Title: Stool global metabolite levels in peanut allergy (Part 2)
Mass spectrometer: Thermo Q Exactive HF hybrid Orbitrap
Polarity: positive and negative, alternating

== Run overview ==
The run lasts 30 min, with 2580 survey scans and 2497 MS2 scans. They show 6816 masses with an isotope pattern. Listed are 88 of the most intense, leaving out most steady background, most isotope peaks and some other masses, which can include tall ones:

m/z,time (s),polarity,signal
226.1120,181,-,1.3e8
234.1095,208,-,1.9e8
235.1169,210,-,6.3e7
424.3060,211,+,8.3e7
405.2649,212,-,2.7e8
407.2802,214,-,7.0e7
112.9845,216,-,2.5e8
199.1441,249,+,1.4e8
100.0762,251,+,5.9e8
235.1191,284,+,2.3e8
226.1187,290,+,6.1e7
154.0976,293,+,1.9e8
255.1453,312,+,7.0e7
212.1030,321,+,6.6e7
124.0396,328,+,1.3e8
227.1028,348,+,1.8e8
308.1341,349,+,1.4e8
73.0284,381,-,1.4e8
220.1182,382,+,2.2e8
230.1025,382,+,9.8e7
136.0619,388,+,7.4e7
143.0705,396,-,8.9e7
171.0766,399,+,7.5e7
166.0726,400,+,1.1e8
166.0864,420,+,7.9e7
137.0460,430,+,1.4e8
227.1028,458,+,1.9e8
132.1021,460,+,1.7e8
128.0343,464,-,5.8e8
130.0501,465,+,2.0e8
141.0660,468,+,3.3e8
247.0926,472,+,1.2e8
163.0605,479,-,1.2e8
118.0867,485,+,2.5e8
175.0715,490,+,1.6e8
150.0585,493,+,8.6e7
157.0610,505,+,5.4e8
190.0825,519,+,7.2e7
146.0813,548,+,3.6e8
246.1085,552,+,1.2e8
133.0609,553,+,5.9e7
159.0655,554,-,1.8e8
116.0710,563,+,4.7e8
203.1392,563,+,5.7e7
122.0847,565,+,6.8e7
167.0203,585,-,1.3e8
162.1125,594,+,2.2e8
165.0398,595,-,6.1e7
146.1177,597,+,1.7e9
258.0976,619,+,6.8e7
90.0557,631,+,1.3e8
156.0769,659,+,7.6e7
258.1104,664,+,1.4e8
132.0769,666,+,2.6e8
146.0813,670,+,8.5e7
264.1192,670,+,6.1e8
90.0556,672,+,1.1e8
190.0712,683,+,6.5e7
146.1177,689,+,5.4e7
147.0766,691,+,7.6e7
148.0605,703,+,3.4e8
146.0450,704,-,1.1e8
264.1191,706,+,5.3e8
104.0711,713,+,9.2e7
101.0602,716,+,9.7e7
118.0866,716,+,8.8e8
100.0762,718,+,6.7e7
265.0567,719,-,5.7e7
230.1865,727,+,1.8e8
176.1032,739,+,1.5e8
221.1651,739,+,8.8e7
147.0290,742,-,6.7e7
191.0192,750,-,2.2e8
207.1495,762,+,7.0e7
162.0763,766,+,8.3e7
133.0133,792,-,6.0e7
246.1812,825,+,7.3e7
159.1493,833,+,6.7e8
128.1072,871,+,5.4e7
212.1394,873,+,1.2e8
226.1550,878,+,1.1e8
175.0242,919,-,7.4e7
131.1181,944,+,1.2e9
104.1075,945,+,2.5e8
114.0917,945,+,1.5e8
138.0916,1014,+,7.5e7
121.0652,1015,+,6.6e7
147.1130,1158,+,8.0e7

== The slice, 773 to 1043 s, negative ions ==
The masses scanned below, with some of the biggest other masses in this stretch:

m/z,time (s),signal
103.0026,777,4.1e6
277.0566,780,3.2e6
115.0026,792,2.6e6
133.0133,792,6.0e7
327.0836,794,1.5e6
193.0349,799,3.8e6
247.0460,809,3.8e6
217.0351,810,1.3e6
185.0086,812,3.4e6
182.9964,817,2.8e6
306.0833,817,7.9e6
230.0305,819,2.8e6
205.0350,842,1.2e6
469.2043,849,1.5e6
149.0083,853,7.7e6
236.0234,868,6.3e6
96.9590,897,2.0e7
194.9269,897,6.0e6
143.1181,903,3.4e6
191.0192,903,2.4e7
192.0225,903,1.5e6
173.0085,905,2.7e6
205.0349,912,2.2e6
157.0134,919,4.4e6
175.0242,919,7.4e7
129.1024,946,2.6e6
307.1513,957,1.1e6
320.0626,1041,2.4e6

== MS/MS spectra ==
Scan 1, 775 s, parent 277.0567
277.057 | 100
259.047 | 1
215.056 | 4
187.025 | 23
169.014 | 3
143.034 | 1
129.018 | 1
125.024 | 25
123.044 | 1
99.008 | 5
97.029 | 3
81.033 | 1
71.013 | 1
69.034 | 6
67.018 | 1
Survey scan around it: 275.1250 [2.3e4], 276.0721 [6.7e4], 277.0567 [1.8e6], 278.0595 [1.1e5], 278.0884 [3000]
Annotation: Best ion formula, uncertain: C10H13O9-.
Ranked candidates for C10H14O9 [M-H]-:
CCOC(=O)OC(=O)CC(O)(CC(=O)O)C(=O)OC (18%)
O=C(O)C=C(C(=O)O)C1OC(CO)C(O)C(O)C1O (3%)
CC(O)C(=O)OC(CC(=O)O)(C(=O)O)C(=O)C(C)O (3%)
something else (76%)
Peaks:
277.057 C10H13O9- precursor
259.047 C10H11O8- (loss of H2O)
215.056 C9H11O6- (loss of CH2O3)
187.025 C7H7O6- (loss of C3H6O3)
169.014 C7H5O5-
125.024 C6H5O3-
97.029 C5H5O2-

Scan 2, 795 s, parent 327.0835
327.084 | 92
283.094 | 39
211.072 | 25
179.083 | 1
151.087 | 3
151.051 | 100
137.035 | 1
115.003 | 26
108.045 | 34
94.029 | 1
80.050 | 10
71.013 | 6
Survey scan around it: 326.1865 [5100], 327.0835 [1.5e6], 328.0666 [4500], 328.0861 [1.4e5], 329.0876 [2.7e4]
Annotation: Best ion formula, uncertain: C13H15N2O8-.
Peaks:
327.084 C13H15N2O8- precursor
283.094 C12H15N2O6- (loss of CO2)
211.072 C9H11N2O4-
151.051 C7H7N2O2-

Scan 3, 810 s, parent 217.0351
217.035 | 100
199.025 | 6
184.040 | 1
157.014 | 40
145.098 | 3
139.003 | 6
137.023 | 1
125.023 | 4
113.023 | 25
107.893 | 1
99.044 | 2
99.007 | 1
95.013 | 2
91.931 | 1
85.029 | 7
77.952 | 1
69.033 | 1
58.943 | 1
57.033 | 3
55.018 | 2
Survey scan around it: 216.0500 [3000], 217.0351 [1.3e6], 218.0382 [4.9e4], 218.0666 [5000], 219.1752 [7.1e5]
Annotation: Ion formula C8H9O7-; adduct and structure open.
Peaks:
217.035 C8H9O7- precursor
199.025 C8H7O6- (loss of H2O)
157.014 C6H5O5- (loss of C2H4O2)
85.029 C4H5O2-

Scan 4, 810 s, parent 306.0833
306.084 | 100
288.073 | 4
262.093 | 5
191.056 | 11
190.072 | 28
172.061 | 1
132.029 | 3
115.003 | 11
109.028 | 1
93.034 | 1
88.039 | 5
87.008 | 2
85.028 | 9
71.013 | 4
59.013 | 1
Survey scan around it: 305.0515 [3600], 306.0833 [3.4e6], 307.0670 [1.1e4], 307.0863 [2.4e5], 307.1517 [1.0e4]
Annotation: Best ion formula, uncertain: C11H16NO9-.
Peaks:
306.084 C11H16NO9- precursor
288.073 C11H14NO8- (loss of H2O)
262.093 C10H16NO7- (loss of CO2)
191.056 C7H11O6-
190.072 C7H12NO5-
132.029 C4H6NO4-

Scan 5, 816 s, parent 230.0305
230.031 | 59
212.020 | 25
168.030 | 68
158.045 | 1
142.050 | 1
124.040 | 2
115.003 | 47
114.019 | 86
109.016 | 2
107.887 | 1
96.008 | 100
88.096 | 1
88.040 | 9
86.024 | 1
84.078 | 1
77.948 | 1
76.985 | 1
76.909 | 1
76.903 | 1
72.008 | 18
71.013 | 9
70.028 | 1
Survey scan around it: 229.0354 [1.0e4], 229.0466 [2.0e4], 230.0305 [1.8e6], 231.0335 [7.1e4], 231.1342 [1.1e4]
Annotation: Losses from the precursor: H2O to 212.020. Small ions: 114.019 C4H4NO3-, 88.040 C3H6NO2-.

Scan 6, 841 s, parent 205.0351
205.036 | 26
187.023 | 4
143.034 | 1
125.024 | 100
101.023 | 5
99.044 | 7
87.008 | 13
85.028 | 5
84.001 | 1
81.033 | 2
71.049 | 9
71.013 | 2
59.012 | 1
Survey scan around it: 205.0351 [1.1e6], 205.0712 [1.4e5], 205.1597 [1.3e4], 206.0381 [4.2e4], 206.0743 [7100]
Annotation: [M-H]- of 2-methylcitrate (C7H10O7); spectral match. CC(C(=O)O)C(O)(CC(=O)O)C(=O)O. Belongs to Organic acids and derivatives > Carboxylic acids and derivatives.
Peaks:
205.036 C7H9O7- precursor
125.024 C6H5O3- (loss of CH4O4)
99.044 C5H7O2-
87.008 C3H3O3-

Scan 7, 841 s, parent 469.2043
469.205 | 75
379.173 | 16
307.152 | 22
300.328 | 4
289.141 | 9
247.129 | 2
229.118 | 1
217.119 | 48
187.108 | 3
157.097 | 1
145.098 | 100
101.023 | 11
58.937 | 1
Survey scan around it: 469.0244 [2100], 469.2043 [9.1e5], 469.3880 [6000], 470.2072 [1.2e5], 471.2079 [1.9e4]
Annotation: Ion C18H33N2O12-, likely [M-H]- of C18H34N2O12; structure open.
Ranked candidates for C18H34N2O12 [M-H]-:
NC(CCCCNCC(=O)C(O)C(OC1OC(CO)C(O)C(O)C1O)C(O)CO)C(=O)O (13%)
NC(CCCCNCC1(O)OCC(O)C(OC2OC(CO)C(O)C(O)C2O)C1O)C(=O)O (7%)
O=C(O)C(CCCCNCC(=O)C(O)C(O)C(O)CO)NCC(=O)C(O)C(O)C(O)CO (6%)
something else (74%)
Peaks:
469.205 C18H33N2O12- precursor
379.173 C15H27N2O9- (loss of C3H6O3)
307.152 C12H23N2O7-
289.141 C12H21N2O6-
217.119 C9H17N2O4-
145.098 C6H13N2O2-

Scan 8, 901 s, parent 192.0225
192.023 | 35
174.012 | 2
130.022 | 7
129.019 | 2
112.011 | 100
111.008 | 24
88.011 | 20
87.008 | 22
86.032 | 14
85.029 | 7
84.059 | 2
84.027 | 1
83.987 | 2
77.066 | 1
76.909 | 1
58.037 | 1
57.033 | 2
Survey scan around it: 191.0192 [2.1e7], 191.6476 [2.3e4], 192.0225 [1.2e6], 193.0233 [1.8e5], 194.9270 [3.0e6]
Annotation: Tentative formulas, best first: C8H6N3OS-, score 0.15.

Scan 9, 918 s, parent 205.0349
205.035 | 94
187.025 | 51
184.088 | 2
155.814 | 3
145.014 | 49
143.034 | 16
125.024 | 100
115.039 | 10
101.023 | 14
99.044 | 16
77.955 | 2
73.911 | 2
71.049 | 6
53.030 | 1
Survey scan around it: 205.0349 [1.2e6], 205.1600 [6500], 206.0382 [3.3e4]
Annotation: Ion formula C7H9O7-; adduct and structure open. Class: Carboxylic acids and derivatives.
Peaks:
205.035 C7H9O7- precursor
187.025 C7H7O6- (loss of H2O)
145.014 C5H5O5- (loss of C2H4O2)
143.034 C6H7O4- (loss of CH2O3)
125.024 C6H5O3- (loss of CH4O4)
99.044 C5H7O2-

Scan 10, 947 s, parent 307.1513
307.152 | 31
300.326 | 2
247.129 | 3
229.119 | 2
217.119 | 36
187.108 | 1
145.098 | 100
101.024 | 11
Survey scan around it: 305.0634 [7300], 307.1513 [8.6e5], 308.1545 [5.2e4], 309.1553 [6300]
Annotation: Ion formula C12H23N2O7-; adduct and structure open. Class: Carboxylic acids and derivatives.
Peaks:
307.152 C12H23N2O7- precursor
217.119 C9H17N2O4- (loss of C3H6O3)
145.098 C6H13N2O2-
101.024 C4H5O3-

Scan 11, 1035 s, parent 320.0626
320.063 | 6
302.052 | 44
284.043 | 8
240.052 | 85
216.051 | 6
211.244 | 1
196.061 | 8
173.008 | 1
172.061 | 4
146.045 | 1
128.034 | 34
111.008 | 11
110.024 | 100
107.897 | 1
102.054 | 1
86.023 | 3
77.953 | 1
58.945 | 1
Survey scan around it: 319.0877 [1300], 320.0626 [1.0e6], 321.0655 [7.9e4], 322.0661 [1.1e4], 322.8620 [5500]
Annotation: Ion C11H14NO10-, likely [M-H]- of C11H15NO10; structure open. Class: Carboxylic acids and derivatives.
Ranked candidates for C11H15NO10 [M-H]-:
O=C(O)CCC(NC(=O)CC(O)(CC(=O)O)C(=O)O)C(=O)O (47%)
O=C(O)CCC(NC(=O)C(O)(CC(=O)O)CC(=O)O)C(=O)O (30%)
something else (23%)
Peaks:
320.063 C11H14NO10- precursor
302.052 C11H12NO9- (loss of H2O)
284.043 C11H10NO8- (loss of 2 H2O)
240.052 C10H10NO6- (loss of CH4O4)
216.051 C8H10NO6-
196.061 C9H10NO4-
172.061 C7H10NO4-
128.034 C5H6NO3-
111.008 C5H3O3-
110.024 C5H4NO2-

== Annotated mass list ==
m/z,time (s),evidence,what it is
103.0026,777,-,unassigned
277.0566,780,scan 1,tentatively C10H13O9-
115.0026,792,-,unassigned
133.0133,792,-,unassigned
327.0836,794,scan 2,tentatively C13H15N2O8-
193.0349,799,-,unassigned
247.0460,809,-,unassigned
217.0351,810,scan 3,C8H9O7-
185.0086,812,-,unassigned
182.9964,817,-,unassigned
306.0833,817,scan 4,tentatively C11H16NO9-
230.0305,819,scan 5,unassigned
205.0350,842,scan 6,"putatively 2-methylcitrate, C7H10O7 [M-H]-"
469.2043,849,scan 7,probably C18H34N2O12 [M-H]-
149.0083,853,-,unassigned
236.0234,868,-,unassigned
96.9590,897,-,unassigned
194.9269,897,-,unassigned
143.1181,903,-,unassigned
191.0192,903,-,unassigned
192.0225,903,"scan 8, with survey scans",probably an isotope peak of 191.0192
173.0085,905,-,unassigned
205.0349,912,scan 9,C7H9O7-
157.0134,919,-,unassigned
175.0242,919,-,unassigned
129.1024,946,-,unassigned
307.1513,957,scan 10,C12H23N2O7-
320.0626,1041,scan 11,probably C11H15NO10 [M-H]-